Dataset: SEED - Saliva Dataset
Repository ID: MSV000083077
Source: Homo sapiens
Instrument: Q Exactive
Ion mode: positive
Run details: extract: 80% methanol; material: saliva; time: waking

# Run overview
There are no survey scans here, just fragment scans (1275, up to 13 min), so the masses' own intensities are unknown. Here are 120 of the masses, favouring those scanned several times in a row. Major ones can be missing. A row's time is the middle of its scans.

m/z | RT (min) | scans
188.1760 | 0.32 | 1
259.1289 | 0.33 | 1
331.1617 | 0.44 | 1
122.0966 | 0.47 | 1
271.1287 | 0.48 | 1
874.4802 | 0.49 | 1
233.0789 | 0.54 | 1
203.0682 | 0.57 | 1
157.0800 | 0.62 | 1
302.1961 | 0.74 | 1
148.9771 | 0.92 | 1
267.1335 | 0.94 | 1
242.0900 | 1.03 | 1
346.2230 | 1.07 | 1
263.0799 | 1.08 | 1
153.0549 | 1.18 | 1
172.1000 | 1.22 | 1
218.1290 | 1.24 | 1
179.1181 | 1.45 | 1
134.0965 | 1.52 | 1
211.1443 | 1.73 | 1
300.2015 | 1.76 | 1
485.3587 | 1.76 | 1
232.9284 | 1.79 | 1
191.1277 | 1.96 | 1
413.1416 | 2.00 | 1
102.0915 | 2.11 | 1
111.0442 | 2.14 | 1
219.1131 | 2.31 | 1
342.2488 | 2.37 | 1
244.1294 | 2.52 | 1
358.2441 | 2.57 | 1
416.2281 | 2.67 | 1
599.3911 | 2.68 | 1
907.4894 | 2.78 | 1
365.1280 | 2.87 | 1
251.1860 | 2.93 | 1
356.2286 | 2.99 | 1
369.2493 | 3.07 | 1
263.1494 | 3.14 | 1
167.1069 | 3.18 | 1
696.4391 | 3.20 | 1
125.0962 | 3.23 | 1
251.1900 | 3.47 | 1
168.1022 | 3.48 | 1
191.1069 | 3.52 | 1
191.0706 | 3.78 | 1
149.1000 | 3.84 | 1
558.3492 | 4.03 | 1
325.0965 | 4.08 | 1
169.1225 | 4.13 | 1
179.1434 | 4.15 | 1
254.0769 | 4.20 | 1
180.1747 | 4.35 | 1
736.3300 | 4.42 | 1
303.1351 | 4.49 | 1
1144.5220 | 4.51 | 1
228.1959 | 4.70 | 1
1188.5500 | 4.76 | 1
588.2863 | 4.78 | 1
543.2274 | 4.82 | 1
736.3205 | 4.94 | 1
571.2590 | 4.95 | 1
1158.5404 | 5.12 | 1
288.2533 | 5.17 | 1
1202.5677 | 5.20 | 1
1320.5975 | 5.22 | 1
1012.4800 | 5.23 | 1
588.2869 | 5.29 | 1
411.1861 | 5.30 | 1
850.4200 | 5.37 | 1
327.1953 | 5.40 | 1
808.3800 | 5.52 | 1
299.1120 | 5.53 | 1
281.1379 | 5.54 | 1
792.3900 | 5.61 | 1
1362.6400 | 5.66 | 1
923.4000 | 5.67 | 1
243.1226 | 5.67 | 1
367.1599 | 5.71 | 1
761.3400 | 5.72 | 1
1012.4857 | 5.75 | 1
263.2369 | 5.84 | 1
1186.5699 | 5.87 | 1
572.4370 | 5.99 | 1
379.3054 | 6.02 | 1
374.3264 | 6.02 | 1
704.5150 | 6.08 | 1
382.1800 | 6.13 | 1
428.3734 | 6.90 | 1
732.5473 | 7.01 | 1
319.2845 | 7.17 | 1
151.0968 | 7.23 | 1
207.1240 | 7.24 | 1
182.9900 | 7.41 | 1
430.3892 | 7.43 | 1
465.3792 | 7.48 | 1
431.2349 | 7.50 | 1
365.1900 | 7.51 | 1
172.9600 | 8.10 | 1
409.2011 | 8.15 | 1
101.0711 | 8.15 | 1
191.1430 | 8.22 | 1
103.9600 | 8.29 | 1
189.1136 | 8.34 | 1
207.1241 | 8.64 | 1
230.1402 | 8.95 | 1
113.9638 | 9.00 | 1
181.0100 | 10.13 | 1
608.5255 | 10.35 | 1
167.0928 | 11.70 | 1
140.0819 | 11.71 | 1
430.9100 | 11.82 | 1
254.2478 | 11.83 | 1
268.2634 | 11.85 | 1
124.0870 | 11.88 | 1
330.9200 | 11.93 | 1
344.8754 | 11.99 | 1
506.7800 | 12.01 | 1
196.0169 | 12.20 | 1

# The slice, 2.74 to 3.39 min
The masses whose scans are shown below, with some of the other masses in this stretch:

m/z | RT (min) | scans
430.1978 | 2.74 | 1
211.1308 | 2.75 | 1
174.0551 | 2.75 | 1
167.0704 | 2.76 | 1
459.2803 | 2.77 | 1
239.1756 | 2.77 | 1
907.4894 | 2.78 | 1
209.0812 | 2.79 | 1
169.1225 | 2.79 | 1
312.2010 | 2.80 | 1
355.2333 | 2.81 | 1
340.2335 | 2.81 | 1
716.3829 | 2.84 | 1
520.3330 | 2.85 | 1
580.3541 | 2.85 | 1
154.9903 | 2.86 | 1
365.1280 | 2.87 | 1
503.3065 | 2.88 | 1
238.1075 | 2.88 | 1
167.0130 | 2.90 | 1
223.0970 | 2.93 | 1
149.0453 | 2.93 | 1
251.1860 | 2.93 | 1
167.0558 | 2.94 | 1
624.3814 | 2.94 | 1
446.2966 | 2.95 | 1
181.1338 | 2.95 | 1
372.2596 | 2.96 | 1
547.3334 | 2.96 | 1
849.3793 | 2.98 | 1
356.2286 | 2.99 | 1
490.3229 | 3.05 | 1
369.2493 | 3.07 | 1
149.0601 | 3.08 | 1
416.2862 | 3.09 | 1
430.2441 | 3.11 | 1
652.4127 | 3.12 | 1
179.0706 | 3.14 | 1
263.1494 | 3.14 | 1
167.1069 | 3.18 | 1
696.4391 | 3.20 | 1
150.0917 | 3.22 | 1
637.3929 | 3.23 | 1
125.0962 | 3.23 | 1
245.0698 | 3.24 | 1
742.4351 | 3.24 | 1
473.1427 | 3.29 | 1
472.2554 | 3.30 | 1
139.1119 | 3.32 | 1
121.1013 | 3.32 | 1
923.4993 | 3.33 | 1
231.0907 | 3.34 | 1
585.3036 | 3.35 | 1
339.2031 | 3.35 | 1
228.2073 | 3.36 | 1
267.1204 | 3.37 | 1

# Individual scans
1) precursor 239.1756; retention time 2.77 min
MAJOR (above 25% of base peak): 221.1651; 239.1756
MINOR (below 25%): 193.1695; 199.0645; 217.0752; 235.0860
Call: Losses from the precursor: H2O to 221.1651. Ion C13H23N2O2+, likely [M+H]+ of C13H22N2O2; structure open. Estimated probability 0.76.
Structure candidates for C13H22N2O2 [M+H]+, most likely first: 0.24 10-(1H-imidazol-5-yl)decanoic acid, O=C(O)CCCCCCCCCc1cnc[nH]1 | 0.03 9-(1-methylimidazol-2-yl)nonanoic acid, Cn1ccnc1CCCCCCCCC(=O)O | 0.73 none of these

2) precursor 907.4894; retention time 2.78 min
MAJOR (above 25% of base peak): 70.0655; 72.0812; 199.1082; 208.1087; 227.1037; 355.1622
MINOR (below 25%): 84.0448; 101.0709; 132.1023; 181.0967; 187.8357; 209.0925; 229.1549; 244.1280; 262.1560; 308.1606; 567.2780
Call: Ion C41H67N10O13+, likely [M+H]+ of C41H66N10O13; structure open. Estimated probability 0.81.

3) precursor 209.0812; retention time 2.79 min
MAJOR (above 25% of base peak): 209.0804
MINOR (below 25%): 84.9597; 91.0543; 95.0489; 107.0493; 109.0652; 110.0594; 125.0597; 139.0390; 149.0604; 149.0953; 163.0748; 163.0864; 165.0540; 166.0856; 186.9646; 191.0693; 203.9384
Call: The ion is C11H13O4+. Estimated probability 0.99.

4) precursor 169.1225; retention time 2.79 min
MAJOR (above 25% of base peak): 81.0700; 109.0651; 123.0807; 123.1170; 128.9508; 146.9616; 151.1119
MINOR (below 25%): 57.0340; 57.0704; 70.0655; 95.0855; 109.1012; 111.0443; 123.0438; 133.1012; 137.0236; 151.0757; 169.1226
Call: Ion C10H17O2+, likely [M+H]+ of C10H16O2; structure open. Estimated probability 0.93.
Structure candidates for C10H16O2 [M+H]+, most likely first: 0.09 CC1COC(=O)C2C(C)CCC12 | 0.04 Geranic acid, CC(C)=CCCC(C)=CC(=O)O | 0.04 1,2,5,6-Tetrahydrocuminic acid, CC(C)C1=CCC(C(=O)O)CC1 | 0.83 none of these

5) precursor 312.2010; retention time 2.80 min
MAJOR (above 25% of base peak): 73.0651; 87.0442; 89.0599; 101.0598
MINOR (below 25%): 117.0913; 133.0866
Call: Best ion formula, uncertain: C13H30NO7+. Estimated probability 0.66.
Structure candidates for C13H26O7 [M+NH4]+, most likely first: 0.07 COCCOCCOCCOCCOCCC(=O)OC | 0.07 COCCOCCOCCOCCOCCOC(C)=O | 0.86 none of these

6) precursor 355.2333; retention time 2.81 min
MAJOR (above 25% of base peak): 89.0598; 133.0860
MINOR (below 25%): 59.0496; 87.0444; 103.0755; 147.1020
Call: Ion C16H35O8+, likely [M+H]+ of C16H34O8; structure open. Estimated probability 0.99. Likely class: Organooxygen compounds.
Structure candidates for C16H34O8 [M+H]+, most likely first: 0.23 COCCOCCOCCOCCOCCOCCOCCOC | 0.05 COCCOCCOCCOCCOCCOCCOCCCO | 0.72 none of these

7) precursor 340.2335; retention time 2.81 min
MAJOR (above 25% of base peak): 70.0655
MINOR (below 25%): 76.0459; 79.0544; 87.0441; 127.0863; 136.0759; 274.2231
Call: The ion is C15H34NO7+. A better scan would help confirm this. Estimated probability 0.95.

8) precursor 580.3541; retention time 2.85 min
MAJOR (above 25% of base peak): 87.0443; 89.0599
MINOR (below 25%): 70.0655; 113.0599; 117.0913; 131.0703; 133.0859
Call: Best ion formula, uncertain: C24H54NO14+. Estimated probability 0.66. Likely class: Organooxygen compounds.
Structure candidates for C24H50O14 [M+NH4]+, most likely first: 0.20 OCCOCCOCCOCCOCCOCCOCCOCCOCCOCCOCCOCCOO | 0.04 OCCOCCOCCOCCOCCOCCOOCCOCCOCCOCCOCCOCCO | 0.76 none of these

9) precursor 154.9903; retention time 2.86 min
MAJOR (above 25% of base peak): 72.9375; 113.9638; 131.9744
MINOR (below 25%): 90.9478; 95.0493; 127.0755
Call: Likely inorganic or metal-containing ion. Estimated probability 0.80.

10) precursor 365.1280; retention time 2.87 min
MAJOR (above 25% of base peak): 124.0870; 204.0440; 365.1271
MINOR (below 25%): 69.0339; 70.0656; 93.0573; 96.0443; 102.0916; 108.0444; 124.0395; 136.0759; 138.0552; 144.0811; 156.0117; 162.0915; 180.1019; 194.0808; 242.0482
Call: Ion C16H21N4O4S+, likely [M+H]+ of C16H20N4O4S; structure open. Estimated probability 0.99.

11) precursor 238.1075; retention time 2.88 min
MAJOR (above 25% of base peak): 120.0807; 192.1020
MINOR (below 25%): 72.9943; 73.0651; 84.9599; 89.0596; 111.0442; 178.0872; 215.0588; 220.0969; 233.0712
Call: Losses from the precursor: CH2O2 to 192.1020. Likely N-lactoyl-phenylalanine, CC(O)C(=O)NC(Cc1ccccc1)C(=O)O (C12H15NO4, [M+H]+). Estimated probability 0.71.
Structure candidates for C12H15NO4 [M+H]+, most likely first: 0.71 N-lactoyl-phenylalanine, CC(O)C(=O)NC(Cc1ccccc1)C(=O)O | 0.03 3-hydroxypropionyl phenylalanine, O=C(CCO)NC(Cc1ccccc1)C(=O)O | 0.26 none of these

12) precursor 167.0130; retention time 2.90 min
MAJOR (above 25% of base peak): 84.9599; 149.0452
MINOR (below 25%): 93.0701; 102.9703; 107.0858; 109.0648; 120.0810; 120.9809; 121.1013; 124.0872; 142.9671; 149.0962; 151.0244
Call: Likely calcium adduct ion: CaC5H7N2O2+. Estimated probability 0.59.

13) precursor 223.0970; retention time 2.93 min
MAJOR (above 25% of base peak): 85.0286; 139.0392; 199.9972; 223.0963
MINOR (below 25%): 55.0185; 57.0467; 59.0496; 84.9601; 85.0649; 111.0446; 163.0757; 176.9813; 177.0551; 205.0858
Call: Ion C12H15O4+, likely [M+H]+ of C12H14O4; structure open. Estimated probability 0.79.
Structure candidates for C12H14O4 [M+H]+, most likely first: 0.29 Cc1cc2c(c(=O)o1)CC1CCCOC1O2 | 0.16 9a-methyl-2,3,3a,4-tetrahydrofuro[2,3-b]chromene-5,7-diol, CC12OCCC1Cc1c(O)cc(O)cc1O2 | 0.05 Cc1cc2c(c(=O)o1)CC1CCOC1(C)O2 | 0.50 none of these

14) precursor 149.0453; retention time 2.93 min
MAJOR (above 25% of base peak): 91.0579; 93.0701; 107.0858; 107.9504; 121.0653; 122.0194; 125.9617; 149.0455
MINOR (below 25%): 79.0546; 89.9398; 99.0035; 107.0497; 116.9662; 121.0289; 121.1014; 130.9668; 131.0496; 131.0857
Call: Small ions: 79.0546 C6H7+.

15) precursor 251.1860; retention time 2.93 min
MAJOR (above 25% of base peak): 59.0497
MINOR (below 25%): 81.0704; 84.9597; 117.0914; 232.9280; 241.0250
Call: [M+H]+ of C12H26O5; best candidate, uncertain: Tetrapropylene glycol, CC(O)COC(C)COC(C)COC(C)CO. Estimated probability 0.61. Likely class: Organooxygen compounds.
Structure candidates for C12H26O5 [M+H]+, most likely first: 0.61 Tetrapropylene glycol, CC(O)COC(C)COC(C)COC(C)CO | 0.05 CC(O)COC(C)COCC(C)OCC(C)O | 0.34 none of these

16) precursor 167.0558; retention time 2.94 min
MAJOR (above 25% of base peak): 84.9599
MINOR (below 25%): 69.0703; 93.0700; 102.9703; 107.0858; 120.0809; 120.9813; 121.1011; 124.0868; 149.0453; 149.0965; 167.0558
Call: Not annotated.

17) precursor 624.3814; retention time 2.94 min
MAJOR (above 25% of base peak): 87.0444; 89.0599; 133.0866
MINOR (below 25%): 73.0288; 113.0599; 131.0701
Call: Small ions: 133.0866 C6H13O3+, 131.0701 C6H11O3+, 113.0599 C6H9O2+, 89.0599 C4H9O2+, 87.0444 C4H7O2+. Often a marker: 133.0866 (polyethylene glycol unit), 89.0599 (polyethylene glycol unit); isomers are possible.

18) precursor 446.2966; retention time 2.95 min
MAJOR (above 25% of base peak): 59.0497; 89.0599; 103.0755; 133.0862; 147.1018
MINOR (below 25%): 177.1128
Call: Likely nonaethylene glycol monomethyl ether, COCCOCCOCCOCCOCCOCCOCCOCCOCCO (C19H40O10, [M+NH4]+). Estimated probability 0.74.
Structure candidates for C19H40O10 [M+NH4]+, most likely first: 0.74 nonaethylene glycol monomethyl ether, COCCOCCOCCOCCOCCOCCOCCOCCOCCO | 0.26 none of these

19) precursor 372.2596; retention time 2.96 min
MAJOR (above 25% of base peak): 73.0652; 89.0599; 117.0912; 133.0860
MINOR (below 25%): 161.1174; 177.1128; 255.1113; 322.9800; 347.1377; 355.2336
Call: Losses from the precursor: NH3 to 355.2336. Likely CCOCCOCCOCCOCCOCCOCCOCCO (C16H34O8, [M+NH4]+). Estimated probability 0.72.
Structure candidates for C16H34O8 [M+NH4]+, most likely first: 0.72 CCOCCOCCOCCOCCOCCOCCOCCO | 0.28 none of these

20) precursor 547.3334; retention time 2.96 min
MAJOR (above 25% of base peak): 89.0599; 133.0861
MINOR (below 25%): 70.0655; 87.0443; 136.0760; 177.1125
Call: Likely dodecaethylene glycol, OCCOCCOCCOCCOCCOCCOCCOCCOCCOCCOCCOCCO (C24H50O13, [M+H]+). Estimated probability 0.83.
Structure candidates for C24H50O13 [M+H]+, most likely first: 0.83 dodecaethylene glycol, OCCOCCOCCOCCOCCOCCOCCOCCOCCOCCOCCOCCO | 0.17 none of these

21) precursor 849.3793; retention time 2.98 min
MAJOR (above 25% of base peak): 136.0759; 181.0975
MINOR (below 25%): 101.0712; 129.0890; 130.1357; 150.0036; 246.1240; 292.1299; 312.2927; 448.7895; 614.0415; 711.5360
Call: Ion C41H53N8O12+, likely [M+H]+ of C41H52N8O12; structure open. A better scan would help confirm this. Estimated probability 0.90.
Structure candidates for C41H52N8O12 [M+H]+, most likely first: 0.15 CC(O)C(NC(=O)C(Cc1ccc(O)cc1)NC(=O)C(CCC(N)=O)NC(=O)C(CCC(N)=O)NC(=O)C(N)Cc1ccc(O)cc1)C(=O)NC(Cc1ccccc1)C(=O)O (in silico) | 0.85 none of these

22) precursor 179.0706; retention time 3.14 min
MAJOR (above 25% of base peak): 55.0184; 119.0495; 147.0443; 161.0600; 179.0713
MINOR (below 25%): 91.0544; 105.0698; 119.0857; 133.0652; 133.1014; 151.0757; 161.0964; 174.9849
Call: Level 2: Coniferyl aldehyde | C10H10O3 | [M+H]+ | c1cc(C=CC=O)cc(OC)c1O

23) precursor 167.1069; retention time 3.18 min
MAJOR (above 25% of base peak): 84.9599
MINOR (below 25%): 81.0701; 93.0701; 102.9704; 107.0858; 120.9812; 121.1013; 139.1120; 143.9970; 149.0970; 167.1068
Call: Losses from the precursor: CH2O2 to 121.1013. The ion is C10H15O2+. Much of the strong signal is not assigned to this ion.

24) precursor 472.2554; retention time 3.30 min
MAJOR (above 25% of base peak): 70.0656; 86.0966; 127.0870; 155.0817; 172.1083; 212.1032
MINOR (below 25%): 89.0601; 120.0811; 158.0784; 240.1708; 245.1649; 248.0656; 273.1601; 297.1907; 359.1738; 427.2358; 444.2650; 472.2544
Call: Ion C24H34N5O5+, likely [M+H]+ of C24H33N5O5; structure open. Estimated probability 0.99.
Structure candidates for C24H33N5O5 [M+H]+, most likely first: 0.08 CCC(C)C1NC(=O)CNC(=O)C2CCCN2C(=O)CNC(=O)C(Cc2ccccc2)NC1=O (in silico) | 0.05 CC(C)CC1NC(=O)CNC(=O)C2CCCN2C(=O)CNC(=O)C(Cc2ccccc2)NC1=O (in silico) | 0.87 none of these

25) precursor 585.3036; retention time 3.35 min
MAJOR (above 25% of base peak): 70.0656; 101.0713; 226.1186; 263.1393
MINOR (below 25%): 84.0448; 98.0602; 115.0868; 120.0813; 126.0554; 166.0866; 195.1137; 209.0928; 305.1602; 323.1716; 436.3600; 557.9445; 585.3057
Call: Ion C29H41N6O7+, likely [M+H]+ of C29H40N6O7; structure open. Estimated probability 0.99.
Structure candidates for C29H40N6O7 [M+H]+, most likely first: 0.22 NC(=O)CCC(NC(=O)C1CCCN1C(=O)C1CCCN1)C(=O)N1CCCC1C(=O)NC(Cc1ccccc1)C(=O)O (in silico) | 0.78 none of these

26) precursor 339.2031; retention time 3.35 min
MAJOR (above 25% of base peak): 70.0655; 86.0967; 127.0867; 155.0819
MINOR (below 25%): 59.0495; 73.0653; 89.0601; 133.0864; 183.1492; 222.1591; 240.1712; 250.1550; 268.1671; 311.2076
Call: Ion C16H27N4O4+, likely [M+H]+ of C16H26N4O4; structure open. Estimated probability 0.90.

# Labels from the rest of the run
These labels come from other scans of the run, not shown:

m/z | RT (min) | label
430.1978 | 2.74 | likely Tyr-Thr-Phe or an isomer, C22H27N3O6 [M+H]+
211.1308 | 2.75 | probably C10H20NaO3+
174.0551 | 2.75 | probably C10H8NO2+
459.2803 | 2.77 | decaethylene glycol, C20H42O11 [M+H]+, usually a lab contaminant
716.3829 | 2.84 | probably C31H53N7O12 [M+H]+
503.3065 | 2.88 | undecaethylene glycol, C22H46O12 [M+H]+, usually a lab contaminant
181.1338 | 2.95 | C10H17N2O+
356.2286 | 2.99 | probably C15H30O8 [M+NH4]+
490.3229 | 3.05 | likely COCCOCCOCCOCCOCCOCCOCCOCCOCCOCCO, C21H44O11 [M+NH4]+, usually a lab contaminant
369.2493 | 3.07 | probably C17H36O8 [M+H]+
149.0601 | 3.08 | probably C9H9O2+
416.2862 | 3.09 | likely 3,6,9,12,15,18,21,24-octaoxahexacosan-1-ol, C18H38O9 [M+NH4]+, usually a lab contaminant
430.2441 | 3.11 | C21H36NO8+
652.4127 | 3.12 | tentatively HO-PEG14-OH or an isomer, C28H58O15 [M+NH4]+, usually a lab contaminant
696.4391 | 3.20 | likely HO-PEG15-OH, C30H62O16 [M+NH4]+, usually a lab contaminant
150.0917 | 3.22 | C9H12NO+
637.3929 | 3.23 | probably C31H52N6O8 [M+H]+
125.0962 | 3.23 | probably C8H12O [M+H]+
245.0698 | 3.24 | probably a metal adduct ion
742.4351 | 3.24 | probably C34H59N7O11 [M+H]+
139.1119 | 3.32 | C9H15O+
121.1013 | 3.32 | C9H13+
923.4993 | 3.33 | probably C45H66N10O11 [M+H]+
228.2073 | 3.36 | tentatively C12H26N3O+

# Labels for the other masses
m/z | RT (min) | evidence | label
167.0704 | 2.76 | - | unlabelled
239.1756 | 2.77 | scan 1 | probably C13H22N2O2 [M+H]+
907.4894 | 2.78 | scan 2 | probably C41H66N10O13 [M+H]+
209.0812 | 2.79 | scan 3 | C11H13O4+
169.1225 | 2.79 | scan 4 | probably C10H16O2 [M+H]+
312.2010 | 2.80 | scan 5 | tentatively C13H30NO7+
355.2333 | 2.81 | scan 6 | probably C16H34O8 [M+H]+
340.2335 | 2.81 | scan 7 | probably C15H34NO7+
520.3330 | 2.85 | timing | probably [M+NH4]+ of the molecule that gives 503.3065 (undecaethylene glycol), usually a lab contaminant
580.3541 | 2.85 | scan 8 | tentatively C24H54NO14+, in a PEG-type series, so probably a contaminant
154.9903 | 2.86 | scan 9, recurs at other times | probably an inorganic or metal-containing ion (perhaps background, or a peak's tail)
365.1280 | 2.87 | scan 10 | probably C16H20N4O4S [M+H]+
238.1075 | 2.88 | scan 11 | likely N-lactoyl-phenylalanine, C12H15NO4 [M+H]+
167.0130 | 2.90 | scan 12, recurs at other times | probably a calcium adduct ion (perhaps background, or a peak's tail)
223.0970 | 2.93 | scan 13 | probably C12H14O4 [M+H]+
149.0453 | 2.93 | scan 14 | unlabelled
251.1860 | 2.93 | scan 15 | tentatively Tetrapropylene glycol, C12H26O5 [M+H]+, usually a lab contaminant
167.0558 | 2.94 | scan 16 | unlabelled
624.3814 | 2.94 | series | likely an ethoxylated polymer, in a series 44.026 Da apart in neutral mass
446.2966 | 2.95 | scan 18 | likely nonaethylene glycol monomethyl ether, C19H40O10 [M+NH4]+, usually a lab contaminant
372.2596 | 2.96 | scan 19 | likely CCOCCOCCOCCOCCOCCOCCOCCO, C16H34O8 [M+NH4]+, usually a lab contaminant
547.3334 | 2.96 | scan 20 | likely dodecaethylene glycol, C24H50O13 [M+H]+, usually a lab contaminant
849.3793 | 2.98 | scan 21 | probably C41H52N8O12 [M+H]+
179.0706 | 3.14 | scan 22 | putatively Coniferyl aldehyde, C10H10O3 [M+H]+
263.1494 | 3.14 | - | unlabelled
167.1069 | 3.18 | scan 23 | probably C10H15O2+ (the spectrum may be mixed)
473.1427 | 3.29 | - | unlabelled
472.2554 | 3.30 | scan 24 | probably C24H33N5O5 [M+H]+
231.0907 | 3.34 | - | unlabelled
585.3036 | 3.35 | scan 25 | probably C29H40N6O7 [M+H]+
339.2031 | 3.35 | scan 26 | probably C16H26N4O4 [M+H]+
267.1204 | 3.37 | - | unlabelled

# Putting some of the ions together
- At 2.88 min, 2 masses probably come from one molecule, undecaethylene glycol (C22H46O12), usually a lab contaminant: 503.3065 [M+H]+ and 520.3330 [M+NH4]+.